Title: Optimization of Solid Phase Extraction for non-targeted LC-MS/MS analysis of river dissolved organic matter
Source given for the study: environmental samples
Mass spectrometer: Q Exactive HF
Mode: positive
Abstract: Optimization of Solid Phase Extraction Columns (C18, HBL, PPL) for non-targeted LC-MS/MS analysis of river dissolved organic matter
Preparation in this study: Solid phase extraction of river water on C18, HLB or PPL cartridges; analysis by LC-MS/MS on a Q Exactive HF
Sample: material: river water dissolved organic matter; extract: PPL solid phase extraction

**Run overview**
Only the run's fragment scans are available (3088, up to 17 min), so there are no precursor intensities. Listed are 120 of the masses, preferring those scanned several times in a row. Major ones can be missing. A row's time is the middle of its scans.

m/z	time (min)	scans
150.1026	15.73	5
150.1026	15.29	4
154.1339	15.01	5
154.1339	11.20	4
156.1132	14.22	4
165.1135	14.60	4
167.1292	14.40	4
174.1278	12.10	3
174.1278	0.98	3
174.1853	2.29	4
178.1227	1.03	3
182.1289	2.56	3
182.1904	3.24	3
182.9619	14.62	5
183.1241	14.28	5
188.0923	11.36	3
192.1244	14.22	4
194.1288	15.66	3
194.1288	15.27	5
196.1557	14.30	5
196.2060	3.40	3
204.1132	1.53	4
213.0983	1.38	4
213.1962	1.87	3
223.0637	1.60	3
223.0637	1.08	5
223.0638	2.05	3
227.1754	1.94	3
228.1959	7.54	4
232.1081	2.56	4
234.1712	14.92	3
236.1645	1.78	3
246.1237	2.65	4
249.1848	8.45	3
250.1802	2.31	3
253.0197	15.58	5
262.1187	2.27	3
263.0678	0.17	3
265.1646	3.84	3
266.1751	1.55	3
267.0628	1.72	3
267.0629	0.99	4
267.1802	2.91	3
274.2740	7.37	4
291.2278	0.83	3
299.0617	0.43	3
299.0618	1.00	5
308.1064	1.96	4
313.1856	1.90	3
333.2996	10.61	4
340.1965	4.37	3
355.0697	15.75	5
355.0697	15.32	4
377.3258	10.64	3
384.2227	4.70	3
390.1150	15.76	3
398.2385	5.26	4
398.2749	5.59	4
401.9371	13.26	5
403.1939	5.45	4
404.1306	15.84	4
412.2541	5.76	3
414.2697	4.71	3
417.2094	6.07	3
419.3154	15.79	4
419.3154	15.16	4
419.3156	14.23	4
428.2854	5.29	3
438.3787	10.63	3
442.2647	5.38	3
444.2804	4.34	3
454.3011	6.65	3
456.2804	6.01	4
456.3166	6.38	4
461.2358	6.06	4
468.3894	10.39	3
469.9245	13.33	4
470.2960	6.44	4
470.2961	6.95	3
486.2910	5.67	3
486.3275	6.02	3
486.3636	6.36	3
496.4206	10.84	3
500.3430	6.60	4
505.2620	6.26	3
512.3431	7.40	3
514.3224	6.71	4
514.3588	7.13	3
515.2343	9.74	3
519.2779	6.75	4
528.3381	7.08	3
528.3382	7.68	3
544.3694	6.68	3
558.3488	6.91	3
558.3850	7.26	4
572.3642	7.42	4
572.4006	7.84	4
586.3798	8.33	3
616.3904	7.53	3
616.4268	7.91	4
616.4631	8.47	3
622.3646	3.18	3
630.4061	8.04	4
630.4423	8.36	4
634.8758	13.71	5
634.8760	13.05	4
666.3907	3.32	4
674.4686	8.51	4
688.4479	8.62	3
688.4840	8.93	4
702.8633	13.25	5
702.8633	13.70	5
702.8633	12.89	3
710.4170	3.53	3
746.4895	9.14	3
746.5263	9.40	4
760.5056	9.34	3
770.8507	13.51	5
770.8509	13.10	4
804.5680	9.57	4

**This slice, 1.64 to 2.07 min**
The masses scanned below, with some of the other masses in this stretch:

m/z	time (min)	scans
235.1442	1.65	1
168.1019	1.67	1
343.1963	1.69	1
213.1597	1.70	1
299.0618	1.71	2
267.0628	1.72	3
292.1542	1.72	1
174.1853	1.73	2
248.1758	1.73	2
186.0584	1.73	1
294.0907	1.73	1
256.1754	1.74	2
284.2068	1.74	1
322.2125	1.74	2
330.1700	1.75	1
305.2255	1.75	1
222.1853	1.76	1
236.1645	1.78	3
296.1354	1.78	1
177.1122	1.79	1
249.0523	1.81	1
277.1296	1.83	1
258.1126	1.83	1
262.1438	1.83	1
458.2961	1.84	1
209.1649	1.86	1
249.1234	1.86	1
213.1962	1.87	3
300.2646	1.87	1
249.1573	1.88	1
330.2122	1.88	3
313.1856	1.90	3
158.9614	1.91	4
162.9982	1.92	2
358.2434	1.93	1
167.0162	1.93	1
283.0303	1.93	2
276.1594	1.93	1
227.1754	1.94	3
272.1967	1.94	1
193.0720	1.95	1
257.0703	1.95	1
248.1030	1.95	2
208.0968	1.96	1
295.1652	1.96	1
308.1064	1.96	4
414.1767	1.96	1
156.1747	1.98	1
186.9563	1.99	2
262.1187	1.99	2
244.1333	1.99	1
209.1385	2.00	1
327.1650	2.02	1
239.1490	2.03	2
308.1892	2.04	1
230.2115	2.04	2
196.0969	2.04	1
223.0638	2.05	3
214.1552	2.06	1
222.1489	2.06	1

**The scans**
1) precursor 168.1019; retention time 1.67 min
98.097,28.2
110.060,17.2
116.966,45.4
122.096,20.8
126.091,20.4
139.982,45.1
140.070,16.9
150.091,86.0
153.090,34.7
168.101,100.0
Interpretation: Likely formula C9H13NO2 ([M+H]+, ion C9H14NO2+). Estimated probability 0.80.
Possible structures for C9H13NO2 [M+H]+ (probability):
- 3,5-Dihydroxy-5-vinyl-2-cyclopenten-1-on, C=CC1(O)CC(=O)C=C1N(C)C, p=0.07
- 1-(4-hydroxy-2,6-dimethyl-5,6-dihydropyridin-3-yl)ethanone, CC(=O)C1=C(O)CC(C)N=C1C, p=0.04
- not listed, p=0.89
Assigned peaks:
- 168.101 = precursor
- 150.091 = C9H12NO+ loss of H2O
- 140.070 = C7H10NO2+ loss of C2H4
- 126.091 = C7H12NO+ loss of C2H2O
- 122.096 = C8H12N+ loss of CH2O2
- 110.060 = C6H8NO+ loss of C3H6O
- 98.097 = C6H12N+ loss of C3H2O2

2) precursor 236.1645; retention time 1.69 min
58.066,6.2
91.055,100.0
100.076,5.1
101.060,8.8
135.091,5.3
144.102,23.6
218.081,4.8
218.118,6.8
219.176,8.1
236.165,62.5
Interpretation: The ion is C14H22NO2+. Estimated probability 1.00.
Assigned peaks:
- 236.165 = precursor
- 144.102 = C7H14NO2+ loss of C7H8
- 101.060 = C5H9O2+ loss of C9H13N
- 100.076 = C5H10NO+ loss of C9H12O
- 91.055 = C7H7+ loss of C7H15NO2
- 58.066 = C3H8N+ loss of C11H14O2

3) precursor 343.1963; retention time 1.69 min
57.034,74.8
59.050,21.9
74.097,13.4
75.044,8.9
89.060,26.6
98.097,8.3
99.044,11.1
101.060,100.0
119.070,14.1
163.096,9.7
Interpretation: Likely formula C14H30O9 ([M+H]+, ion C14H31O9+). Estimated probability 0.96.
Assigned peaks:
- 163.096 = C7H15O4+ loss of C7H16O5
- 119.070 = C5H11O3+
- 101.060 = C5H9O2+
- 99.044 = C5H7O2+
- 89.060 = C4H9O2+
- 75.044 = C3H7O2+
- 59.050 = C3H7O+
- 57.034 = C3H5O+

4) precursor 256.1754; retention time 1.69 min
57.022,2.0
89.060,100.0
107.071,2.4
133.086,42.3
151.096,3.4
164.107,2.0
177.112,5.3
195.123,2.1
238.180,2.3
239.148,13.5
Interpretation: Likely pentaethylene glycol, OCCOCCOCCOCCOCCO (C10H22O6, [M+NH4]+). Estimated probability 0.90. Class: Organooxygen compounds.
Possible structures for C10H22O6 [M+NH4]+ (probability):
- pentaethylene glycol, OCCOCCOCCOCCOCCO, p=0.90
- not listed, p=0.10
Assigned peaks:
- 239.148 = C10H23O6+ loss of NH3
- 177.112 = C8H17O4+ (*CCOCCOCCOCCO)
- 133.086 = C6H13O3+ (*CCOCCOCCO)
- 89.060 = C4H9O2+ (*CCOCCO)

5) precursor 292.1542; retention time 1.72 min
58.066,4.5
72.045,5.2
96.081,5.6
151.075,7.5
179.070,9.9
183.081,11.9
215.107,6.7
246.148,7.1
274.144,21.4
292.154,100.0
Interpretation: Likely formula C16H21NO4 ([M+H]+, ion C16H22NO4+). Estimated probability 0.84.
Assigned peaks:
- 292.154 = precursor
- 274.144 = C16H20NO3+ loss of H2O
- 215.107 = C14H15O2+ loss of C2H7NO2
- 183.081 = C13H11O+
- 179.070 = C10H11O3+ loss of C6H11NO
- 151.075 = C9H11O2+ loss of C7H11NO2
- 96.081 = C6H10N+ loss of C10H12O4
- 72.045 = C3H6NO+
- 58.066 = C3H8N+

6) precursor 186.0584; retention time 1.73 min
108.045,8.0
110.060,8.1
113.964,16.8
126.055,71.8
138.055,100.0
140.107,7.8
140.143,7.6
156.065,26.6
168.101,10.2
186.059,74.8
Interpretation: Tentative formulas, best first: C8H12NO2S+, score 0.76. The first would be C8H11NO2S as [M+H]+. Assuming C8H12NO2S+: peaks explained: 138.055 C7H8NO2+, 126.055 C6H8NO2+, 113.964 C3NO2S+, 110.060 C6H8NO+, 108.045 C6H6NO+. Precursor loses CH4S to 138.055.

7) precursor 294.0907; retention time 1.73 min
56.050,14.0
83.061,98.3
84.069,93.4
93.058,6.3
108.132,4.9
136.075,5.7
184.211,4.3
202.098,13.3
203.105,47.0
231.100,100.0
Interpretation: Likely formula C13H15N3O3S ([M+H]+, ion C13H16N3O3S+). Estimated probability 0.71.
Assigned peaks:
- 231.100 = C12H13N3O2+•
- 203.105 = C11H13N3O+•
- 202.098 = C11H12N3O+ loss of C2H4O2S
- 136.075 = C8H10NO+ loss of C5H6N2O2S
- 83.061 = C4H7N2+
- 56.050 = C3H6N+

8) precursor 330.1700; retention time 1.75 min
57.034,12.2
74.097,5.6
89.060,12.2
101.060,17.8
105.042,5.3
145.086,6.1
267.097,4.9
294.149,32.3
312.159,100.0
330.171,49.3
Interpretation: Likely formula C19H23NO4 ([M+H]+, ion C19H24NO4+). Estimated probability 0.95.
Possible structures for C19H23NO4 [M+H]+ (probability):
- Naloxol, C=CCN1CCC23c4c5ccc(O)c4OC2C(O)CCC3(O)C1C5, p=0.24
- C=CCN1CC2Cc3ccc(O)c4c3C3(C1)C(O4)C(O)CCC23O, p=0.06
- C=CCN1CCC23C4=C5CC(=O)C(O)=C4OC2CCCC3(O)C1C5, p=0.04
- C=CCN1CCC23CC(=O)CCC2(O)C1Cc1ccc(O)c(O)c13, p=0.04
- Oc1ccc2c3c1OC1C(O)CCC4(O)C(C2)N(C2CC2)CCC314, p=0.03
- not listed, p=0.59
Assigned peaks:
- 330.171 = precursor
- 312.159 = C19H22NO3+ loss of H2O
- 294.149 = C19H20NO2+ loss of 2 H2O
- 145.086 = C7H13O3+ loss of C12H11NO
- 101.060 = C5H9O2+
- 74.097 = C4H12N+
- 57.034 = C3H5O+

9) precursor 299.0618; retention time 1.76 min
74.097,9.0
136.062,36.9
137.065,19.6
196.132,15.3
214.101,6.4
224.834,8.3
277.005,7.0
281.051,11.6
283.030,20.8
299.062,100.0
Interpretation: Tentative composition C12H16N2O3PS+. This scan alone may not settle the call.

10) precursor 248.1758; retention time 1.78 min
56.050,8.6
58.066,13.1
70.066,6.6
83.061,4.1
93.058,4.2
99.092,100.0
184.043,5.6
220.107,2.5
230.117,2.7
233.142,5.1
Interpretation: Likely formula C14H21N3O ([M+H]+, ion C14H22N3O+). Estimated probability 0.95.
Possible structures for C14H21N3O [M+H]+ (probability):
- N-(2,6-dimethylphenyl)-2-piperazin-1-ylacetamide, Cc1cccc(C)c1NC(=O)CN1CCNCC1, p=0.49
- not listed, p=0.51
Assigned peaks:
- 99.092 = C5H11N2+ loss of C9H11NO
- 83.061 = C4H7N2+ loss of C10H15NO
- 70.066 = C4H8N+ loss of C10H14N2O
- 58.066 = C3H8N+ loss of C11H14N2O
- 56.050 = C3H6N+ loss of C11H16N2O

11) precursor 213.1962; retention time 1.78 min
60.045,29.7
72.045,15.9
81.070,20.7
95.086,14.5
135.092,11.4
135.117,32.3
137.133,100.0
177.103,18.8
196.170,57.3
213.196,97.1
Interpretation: The ion is C12H25N2O+. Estimated probability 0.99.
Assigned peaks:
- 213.196 = precursor
- 196.170 = C12H22NO+ loss of NH3
- 137.133 = C10H17+ loss of C2H8N2O
- 135.117 = C10H15+
- 95.086 = C7H11+ loss of C5H14N2O
- 81.070 = C6H9+ loss of C6H16N2O
- 72.045 = C3H6NO+ loss of C9H19N
- 60.045 = C2H6NO+ loss of C10H19N

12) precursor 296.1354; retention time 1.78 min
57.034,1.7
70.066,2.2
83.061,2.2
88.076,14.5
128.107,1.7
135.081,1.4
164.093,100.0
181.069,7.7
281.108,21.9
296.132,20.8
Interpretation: Likely formula C12H17N5O4 ([M+H]+, ion C12H18N5O4+). Estimated probability 0.96.
Possible structures for C12H17N5O4 [M+H]+ (probability):
- N6,N6-Dimethyladenosine, CN(C)c1ncnc2c1ncn2C1OC(CO)C(O)C1O, p=0.20
- n6-ethyladenosine, CCNc1ncnc2c1ncn2C1OC(CO)C(O)C1O, p=0.07
- not listed, p=0.73
Assigned peaks:
- 164.093 = C7H10N5+ loss of C5H8O4
- 88.076 = C4H10NO+

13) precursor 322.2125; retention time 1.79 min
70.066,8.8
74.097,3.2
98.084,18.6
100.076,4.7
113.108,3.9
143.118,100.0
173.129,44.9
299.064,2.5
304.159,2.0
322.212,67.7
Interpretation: Putatively O-Desarylranolazine (C17H27N3O3, [M+H]+): Cc1cccc(C)c1NC(=O)CN1CCN(CC(O)CO)CC1.
Assigned peaks:
- 322.212 = precursor
- 173.129 = C8H17N2O2+ (*CN1CCN(CC(O)CO)CC1)
- 143.118 = C7H15N2O+ loss of C10H13NO2
- 113.108 = C6H13N2+
- 100.076 = C5H10NO+
- 70.066 = C4H8N+

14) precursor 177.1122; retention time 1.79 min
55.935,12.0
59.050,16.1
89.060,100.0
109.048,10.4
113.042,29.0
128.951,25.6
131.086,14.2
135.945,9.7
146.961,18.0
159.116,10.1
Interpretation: Tentative composition C8H17O4+.

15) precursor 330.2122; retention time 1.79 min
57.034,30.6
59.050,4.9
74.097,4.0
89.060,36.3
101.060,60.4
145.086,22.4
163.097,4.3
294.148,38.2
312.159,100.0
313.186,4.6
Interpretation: Tentative composition C13H32NO8+. Estimated probability 0.57.
Possible structures for C13H28O8 [M+NH4]+ (probability):
- OCCOCCOCC(COCCOCCO)OCCO, p=0.12
- pentaerythritol ethoxylate (3/4 EO/OH), OCCOCC(COCCO)(COCCO)COCCO, p=0.11
- 1-[1,5,5-tris(1-hydroxyethoxy)pentoxy]ethanol, CC(O)OC(CCCC(OC(C)O)OC(C)O)OC(C)O, p=0.04
- OCCOCCOCCOCC(COCCO)OCCO (in silico), p=0.03
- not listed, p=0.70
Assigned peaks:
- 313.186 = C13H29O8+ loss of NH3
- 163.097 = C7H15O4+
- 145.086 = C7H13O3+
- 101.060 = C5H9O2+
- 89.060 = C4H9O2+
- 59.050 = C3H7O+
- 57.034 = C3H5O+

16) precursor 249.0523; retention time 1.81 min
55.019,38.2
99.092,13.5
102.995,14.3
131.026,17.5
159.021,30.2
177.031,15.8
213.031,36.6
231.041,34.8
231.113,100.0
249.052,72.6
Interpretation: Tentative composition C9H14O6P+. This scan alone may not settle the call. Estimated probability 0.78.
Assigned peaks:
- 249.052 = precursor
- 231.041 = C9H12O5P+ loss of H2O
- 213.031 = C9H10O4P+ loss of 2 H2O
- 177.031 = C6H10O4P+ loss of C3H4O2
- 159.021 = C6H8O3P+ loss of C3H6O3
- 55.019 = C3H3O+ loss of C6H11O5P

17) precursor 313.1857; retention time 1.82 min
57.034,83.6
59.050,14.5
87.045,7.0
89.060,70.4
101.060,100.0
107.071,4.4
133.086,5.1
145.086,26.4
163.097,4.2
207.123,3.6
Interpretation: Likely formula C13H28O8 ([M+H]+, ion C13H29O8+). Estimated probability 1.00. Class: Glycerolipids.
Possible structures for C13H28O8 [M+H]+ (probability):
- OCCOCCOCCOCC(O)COCCOCCO (in silico), p=0.13
- OCCOCCOCCOCC(CO)OCCOCCO, p=0.08
- OCCOCCOCC(COCCO)OCCOCCO, p=0.04
- pentaerythritol ethoxylate (3/4 EO/OH), OCCOCC(COCCO)(COCCO)COCCO, p=0.03
- not listed, p=0.72
Assigned peaks:
- 163.097 = C7H15O4+ loss of C6H14O4
- 145.086 = C7H13O3+
- 133.086 = C6H13O3+ loss of C7H16O5
- 107.071 = C4H11O3+
- 101.060 = C5H9O2+
- 89.060 = C4H9O2+
- 87.045 = C4H7O2+
- 59.050 = C3H7O+
- 57.034 = C3H5O+

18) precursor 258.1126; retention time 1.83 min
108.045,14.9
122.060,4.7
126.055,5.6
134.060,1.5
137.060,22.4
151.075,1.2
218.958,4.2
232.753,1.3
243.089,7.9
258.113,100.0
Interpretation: Likely formula C15H15NO3 ([M+H]+, ion C15H16NO3+). Estimated probability 0.88.
Assigned peaks:
- 258.113 = precursor
- 243.089 = C14H13NO3+•
- 151.075 = C9H11O2+ loss of C6H5NO
- 137.060 = C8H9O2+ loss of C7H7NO
- 134.060 = C8H8NO+ loss of C7H8O2
- 126.055 = C6H8NO2+ loss of C9H8O
- 122.060 = C7H8NO+ loss of C8H8O2
- 108.045 = C6H6NO+ loss of C9H10O2

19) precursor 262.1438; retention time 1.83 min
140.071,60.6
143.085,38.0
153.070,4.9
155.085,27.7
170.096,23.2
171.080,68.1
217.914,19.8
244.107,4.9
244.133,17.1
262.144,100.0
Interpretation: The ion is C15H20NO3+. Estimated probability 1.00.
Assigned peaks:
- 262.144 = precursor
- 244.133 = C15H18NO2+ loss of H2O
- 171.080 = C12H11O+ loss of C3H9NO2
- 170.096 = C12H12N+ loss of C3H8O3
- 155.085 = C12H11+ loss of C3H9NO3
- 153.070 = C12H9+
- 143.085 = C11H11+ loss of C4H9NO3
- 140.071 = C7H10NO2+ loss of C8H10O

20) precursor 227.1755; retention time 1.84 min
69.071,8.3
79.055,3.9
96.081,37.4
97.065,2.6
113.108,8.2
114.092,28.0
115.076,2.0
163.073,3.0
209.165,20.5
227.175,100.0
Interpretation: The ion is C12H23N2O2+. Estimated probability 0.99.
Assigned peaks:
- 227.175 = precursor
- 209.165 = C12H21N2O+ loss of H2O
- 115.076 = C6H11O2+ loss of C6H12N2
- 114.092 = C6H12NO+ loss of C6H11NO
- 113.108 = C6H13N2+ loss of C6H10O2
- 97.065 = C6H9O+ loss of C6H14N2O
- 96.081 = C6H10N+ loss of C6H13NO2
- 79.055 = C6H7+ loss of C6H16N2O2
- 69.071 = C5H9+ loss of C7H14N2O2

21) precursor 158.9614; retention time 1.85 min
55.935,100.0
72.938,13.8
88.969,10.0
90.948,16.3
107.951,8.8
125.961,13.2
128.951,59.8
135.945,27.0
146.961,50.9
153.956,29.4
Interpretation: Likely salt cluster ion. Estimated probability 0.80.

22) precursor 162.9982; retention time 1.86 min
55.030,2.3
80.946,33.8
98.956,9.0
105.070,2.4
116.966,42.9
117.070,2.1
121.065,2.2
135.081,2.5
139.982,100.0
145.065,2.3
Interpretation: Likely inorganic or metal-containing ion. Estimated probability 0.80.

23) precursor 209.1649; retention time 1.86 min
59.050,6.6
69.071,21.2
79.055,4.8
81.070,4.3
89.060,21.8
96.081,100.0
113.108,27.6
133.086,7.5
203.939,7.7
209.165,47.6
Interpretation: The ion is C12H21N2O+. Estimated probability 0.97.
Assigned peaks:
- 209.165 = precursor
- 113.108 = C6H13N2+ loss of C6H8O
- 96.081 = C6H10N+ loss of C6H11NO
- 81.070 = C6H9+ loss of C6H12N2O
- 79.055 = C6H7+ loss of C6H14N2O
- 69.071 = C5H9+ loss of C7H12N2O
- 59.050 = C3H7O+ loss of C9H14N2

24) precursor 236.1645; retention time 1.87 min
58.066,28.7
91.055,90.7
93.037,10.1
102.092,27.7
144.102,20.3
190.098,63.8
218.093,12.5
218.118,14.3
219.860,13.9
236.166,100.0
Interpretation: Likely formula C14H22NO2 ([M]+, ion C14H22NO2+). Estimated probability 0.78. Class: Benzene and substituted derivatives.
Possible structures for C14H22NO2 [M]+ (probability):
- CC(=O)OCCC[N+](C)(C)Cc1ccccc1 (in silico), p=0.11
- not listed, p=0.89
Assigned peaks:
- 236.166 = precursor
- 144.102 = C7H14NO2+ loss of C7H8
- 102.092 = C5H12NO+ loss of C9H10O
- 91.055 = C7H7+ loss of C7H15NO2
- 58.066 = C3H8N+ loss of C11H14O2

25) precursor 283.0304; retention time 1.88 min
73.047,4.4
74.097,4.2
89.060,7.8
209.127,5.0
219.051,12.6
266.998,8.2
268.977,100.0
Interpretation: Likely inorganic or metal-containing ion. Estimated probability 0.80.

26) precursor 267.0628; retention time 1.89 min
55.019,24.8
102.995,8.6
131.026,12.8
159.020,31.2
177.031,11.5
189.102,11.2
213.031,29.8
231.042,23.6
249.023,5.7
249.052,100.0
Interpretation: Tentatively 3-[bis(2-carboxyethyl)phosphoryl]propanoic acid, O=C(O)CCP(=O)(CCC(=O)O)CCC(=O)O (C9H15O7P, [M+H]+). Estimated probability 0.55. Class: Carboxylic acids and derivatives.
Possible structures for C9H15O7P [M+H]+ (probability):
- 3-[bis(2-carboxyethyl)phosphoryl]propanoic acid, O=C(O)CCP(=O)(CCC(=O)O)CCC(=O)O, p=0.55
- not listed, p=0.45
Assigned peaks:
- 249.052 = C9H14O6P+ loss of H2O
- 231.042 = C9H12O5P+ loss of 2 H2O
- 213.031 = C9H10O4P+ loss of 3 H2O
- 177.031 = C6H10O4P+ loss of C3H6O3
- 159.020 = C6H8O3P+ loss of C3H8O4
- 55.019 = C3H3O+

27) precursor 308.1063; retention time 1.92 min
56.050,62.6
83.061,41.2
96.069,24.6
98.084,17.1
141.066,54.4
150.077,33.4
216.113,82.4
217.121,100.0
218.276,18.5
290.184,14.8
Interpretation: Fragments with one fitting formula: 141.066 C6H9N2O2+, 83.061 C4H7N2+.

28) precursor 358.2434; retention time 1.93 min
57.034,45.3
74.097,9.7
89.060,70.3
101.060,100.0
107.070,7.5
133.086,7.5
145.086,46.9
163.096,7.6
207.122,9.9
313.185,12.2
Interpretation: Likely formula C15H32O8 ([M+NH4]+, ion C15H36NO8+). Estimated probability 0.79.
Assigned peaks:
- 163.096 = C7H15O4+
- 145.086 = C7H13O3+
- 133.086 = C6H13O3+
- 107.070 = C4H11O3+
- 101.060 = C5H9O2+
- 89.060 = C4H9O2+
- 57.034 = C3H5O+

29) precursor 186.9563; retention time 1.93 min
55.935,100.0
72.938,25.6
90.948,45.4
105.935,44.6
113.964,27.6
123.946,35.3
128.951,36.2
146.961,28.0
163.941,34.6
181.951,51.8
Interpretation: Likely inorganic or metal-containing ion. Estimated probability 0.80.

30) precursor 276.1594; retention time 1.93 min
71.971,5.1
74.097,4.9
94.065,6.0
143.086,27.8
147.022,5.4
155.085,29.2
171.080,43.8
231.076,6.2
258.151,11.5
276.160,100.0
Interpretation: The ion is C16H22NO3+. Estimated probability 0.97.
Assigned peaks:
- 276.160 = precursor
- 171.080 = C12H11O+ loss of C4H11NO2
- 155.085 = C12H11+ loss of C4H11NO3
- 143.086 = C11H11+ loss of C5H11NO3
- 94.065 = C6H8N+ loss of C10H14O3
- 74.097 = C4H12N+

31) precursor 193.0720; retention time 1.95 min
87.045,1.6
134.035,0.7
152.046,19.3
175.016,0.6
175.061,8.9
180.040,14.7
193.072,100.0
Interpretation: The ion is C8H9N4O2+. Estimated probability 0.99.
Assigned peaks:
- 193.072 = precursor
- 175.061 = C8H7N4O+ loss of H2O
- 152.046 = C6H6N3O2+ loss of C2H3N
- 87.045 = C4H7O2+ loss of C4H2N4

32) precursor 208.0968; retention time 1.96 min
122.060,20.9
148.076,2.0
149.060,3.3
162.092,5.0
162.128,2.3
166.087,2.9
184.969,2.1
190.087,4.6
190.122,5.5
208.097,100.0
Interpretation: Likely formula C11H13NO3 ([M+H]+, ion C11H14NO3+). Estimated probability 0.75.
Assigned peaks:
- 208.097 = precursor
- 190.087 = C11H12NO2+ loss of H2O
- 166.087 = C9H12NO2+ loss of C2H2O
- 162.092 = C10H12NO+ loss of CH2O2
- 149.060 = C9H9O2+ loss of C2H5NO
- 148.076 = C9H10NO+ loss of C2H4O2
- 122.060 = C7H8NO+ loss of C4H6O2

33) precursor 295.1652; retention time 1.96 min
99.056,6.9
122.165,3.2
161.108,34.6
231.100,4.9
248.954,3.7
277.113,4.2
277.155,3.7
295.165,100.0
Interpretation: Tentative composition C15H23N2O4+. Estimated probability 0.62.
Assigned peaks:
- 295.165 = precursor
- 277.155 = C15H21N2O3+ loss of H2O
- 161.108 = C10H13N2+ loss of C5H10O4
- 99.056 = C4H7N2O+ loss of C11H16O3

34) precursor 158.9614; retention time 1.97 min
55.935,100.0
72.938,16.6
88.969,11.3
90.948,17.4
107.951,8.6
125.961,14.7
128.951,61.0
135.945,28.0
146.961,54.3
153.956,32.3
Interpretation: Likely salt cluster ion. Estimated probability 0.80.

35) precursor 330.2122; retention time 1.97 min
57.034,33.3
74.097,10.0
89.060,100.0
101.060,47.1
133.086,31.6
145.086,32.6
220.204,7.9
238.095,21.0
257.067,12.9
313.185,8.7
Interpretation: Elutes with scan 17, and together they fit one molecule, C13H28O8, as [M+H]+ there and [M+NH4]+ here. That would make the ion C13H32NO8+.
Possible structures for C13H28O8 [M+NH4]+ (probability):
- OCCOCCOCCOCC(O)COCCOCCO (in silico), p=0.16
- OCCOCCOCCOCC(CO)OCCOCCO, p=0.04
- pentaerythritol ethoxylate (3/4 EO/OH), OCCOCC(COCCO)(COCCO)COCCO, p=0.03
- not listed, p=0.77
Assigned peaks:
- 145.086 = C7H13O3+
- 133.086 = C6H13O3+
- 101.060 = C5H9O2+
- 89.060 = C4H9O2+
- 57.034 = C3H5O+

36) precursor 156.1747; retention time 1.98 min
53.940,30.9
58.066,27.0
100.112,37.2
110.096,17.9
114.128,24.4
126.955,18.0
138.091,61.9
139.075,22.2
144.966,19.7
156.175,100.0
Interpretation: Tentative composition C10H22N+.

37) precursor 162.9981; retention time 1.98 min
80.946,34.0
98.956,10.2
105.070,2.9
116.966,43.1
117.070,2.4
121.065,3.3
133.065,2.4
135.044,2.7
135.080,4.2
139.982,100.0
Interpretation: Likely inorganic or metal-containing ion. Estimated probability 0.80.

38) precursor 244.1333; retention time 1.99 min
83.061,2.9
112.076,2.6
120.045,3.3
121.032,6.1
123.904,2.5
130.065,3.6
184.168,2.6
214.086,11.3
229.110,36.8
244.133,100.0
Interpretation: Likely formula C15H17NO2 ([M+H]+, ion C15H18NO2+). Estimated probability 0.87.
Possible structures for C15H17NO2 [M+H]+ (probability):
- 4-methoxy-N-(4-methoxyphenyl)-N-methylaniline, COc1ccc(N(C)c2ccc(OC)cc2)cc1, p=0.12
- not listed, p=0.88
Assigned peaks:
- 244.133 = precursor
- 229.110 = C14H15NO2+•
- 214.086 = C13H12NO2+ loss of C2H6
- 130.065 = C9H8N+ loss of C6H10O2
- 120.045 = C7H6NO+ loss of C8H12O
- 112.076 = C6H10NO+ loss of C9H8O

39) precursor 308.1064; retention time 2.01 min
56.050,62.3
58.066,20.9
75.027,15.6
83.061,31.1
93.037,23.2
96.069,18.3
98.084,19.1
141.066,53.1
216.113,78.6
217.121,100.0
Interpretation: Fragments with one fitting formula: 141.066 C6H9N2O2+, 83.061 C4H7N2+.

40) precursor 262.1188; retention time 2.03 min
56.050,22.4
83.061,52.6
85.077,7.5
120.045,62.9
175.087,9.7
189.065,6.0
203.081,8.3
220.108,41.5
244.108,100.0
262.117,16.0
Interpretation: Likely formula C13H15N3O3 ([M+H]+, ion C13H16N3O3+). Estimated probability 0.98. Class: Azoles.
Possible structures for C13H15N3O3 [M+H]+ (probability):
- CC(=O)Nc1c(C)n(C)n(-c2cccc(O)c2)c1=O (in silico), p=0.12
- CC(=O)Nc1c(C)n(C)n(-c2ccccc2O)c1=O (in silico), p=0.05
- not listed, p=0.83
Assigned peaks:
- 262.117 = precursor
- 244.108 = C13H14N3O2+ loss of H2O
- 220.108 = C11H14N3O2+ loss of C2H2O
- 203.081 = C11H11N2O2+ loss of C2H5NO
- 189.065 = C10H9N2O2+ loss of C3H7NO
- 175.087 = C10H11N2O+ loss of C3H5NO2
- 120.045 = C7H6NO+ loss of C6H10N2O2
- 85.077 = C4H9N2+ loss of C9H7NO3
- 83.061 = C4H7N2+ loss of C9H9NO3
- 56.050 = C3H6N+

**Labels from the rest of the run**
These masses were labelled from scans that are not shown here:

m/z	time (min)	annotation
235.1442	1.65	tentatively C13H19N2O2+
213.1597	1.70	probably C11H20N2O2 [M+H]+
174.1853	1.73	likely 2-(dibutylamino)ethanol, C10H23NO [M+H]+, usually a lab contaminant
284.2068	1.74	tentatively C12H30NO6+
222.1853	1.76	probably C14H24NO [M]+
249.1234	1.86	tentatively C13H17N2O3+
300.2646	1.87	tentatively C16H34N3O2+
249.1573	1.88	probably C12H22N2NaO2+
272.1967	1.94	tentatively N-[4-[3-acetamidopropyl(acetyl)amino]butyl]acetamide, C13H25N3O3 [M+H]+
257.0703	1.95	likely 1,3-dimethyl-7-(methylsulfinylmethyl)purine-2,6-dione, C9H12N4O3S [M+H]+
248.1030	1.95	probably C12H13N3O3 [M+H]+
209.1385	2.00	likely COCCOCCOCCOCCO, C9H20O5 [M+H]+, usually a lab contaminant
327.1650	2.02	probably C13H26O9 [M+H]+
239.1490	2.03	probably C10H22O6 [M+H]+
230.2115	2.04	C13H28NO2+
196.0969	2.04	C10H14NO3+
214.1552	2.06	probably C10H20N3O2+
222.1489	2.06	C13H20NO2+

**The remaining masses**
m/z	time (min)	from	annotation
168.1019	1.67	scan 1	probably C9H13NO2 [M+H]+
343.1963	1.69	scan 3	probably C14H30O9 [M+H]+
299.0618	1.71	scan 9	tentatively C12H16N2O3PS+
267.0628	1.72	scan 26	tentatively 3-[bis(2-carboxyethyl)phosphoryl]propanoic acid, C9H15O7P [M+H]+
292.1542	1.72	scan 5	probably C16H21NO4 [M+H]+
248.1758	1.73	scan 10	probably C14H21N3O [M+H]+
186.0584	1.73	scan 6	unknown
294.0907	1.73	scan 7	probably C13H15N3O3S [M+H]+
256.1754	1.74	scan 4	likely pentaethylene glycol, C10H22O6 [M+NH4]+, usually a lab contaminant
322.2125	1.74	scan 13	putatively O-Desarylranolazine, C17H27N3O3 [M+H]+
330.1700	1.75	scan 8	probably C19H23NO4 [M+H]+
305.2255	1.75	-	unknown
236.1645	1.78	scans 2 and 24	probably C14H22NO2 [M]+
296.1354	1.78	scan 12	probably C12H17N5O4 [M+H]+
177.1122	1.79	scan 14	tentatively C8H17O4+
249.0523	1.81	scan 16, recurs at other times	tentatively C9H14O6P+ (perhaps background, or a peak's tail)
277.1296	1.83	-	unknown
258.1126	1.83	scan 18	probably C15H15NO3 [M+H]+
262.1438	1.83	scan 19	C15H20NO3+
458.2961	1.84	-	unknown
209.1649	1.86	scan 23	C12H21N2O+
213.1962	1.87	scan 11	C12H25N2O+
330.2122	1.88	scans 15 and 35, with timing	probably [M+NH4]+ of the molecule that gives 313.1856 (C13H28O8)
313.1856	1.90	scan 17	probably C13H28O8 [M+H]+
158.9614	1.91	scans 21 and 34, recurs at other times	probably a salt cluster ion (perhaps background, or a peak's tail)
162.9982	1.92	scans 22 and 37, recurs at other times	probably an inorganic or metal-containing ion (perhaps background, or a peak's tail)
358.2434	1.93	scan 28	probably C15H32O8 [M+NH4]+
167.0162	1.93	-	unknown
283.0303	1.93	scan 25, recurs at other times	probably an inorganic or metal-containing ion (perhaps background, or a peak's tail)
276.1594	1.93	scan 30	C16H22NO3+
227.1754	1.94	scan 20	C12H23N2O2+
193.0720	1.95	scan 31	C8H9N4O2+
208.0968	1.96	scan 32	probably C11H13NO3 [M+H]+
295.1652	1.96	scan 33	tentatively C15H23N2O4+
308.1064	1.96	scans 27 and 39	unknown
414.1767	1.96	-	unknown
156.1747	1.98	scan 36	tentatively C10H22N+
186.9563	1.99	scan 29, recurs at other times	probably an inorganic or metal-containing ion (perhaps background, or a peak's tail)
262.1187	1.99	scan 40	probably C13H15N3O3 [M+H]+
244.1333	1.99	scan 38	probably C15H17NO2 [M+H]+
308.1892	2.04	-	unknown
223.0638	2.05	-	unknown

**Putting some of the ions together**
- At 1.90 min, 2 masses probably come from one molecule, C13H28O8: 313.1856 [M+H]+ and 330.2122 [M+NH4]+.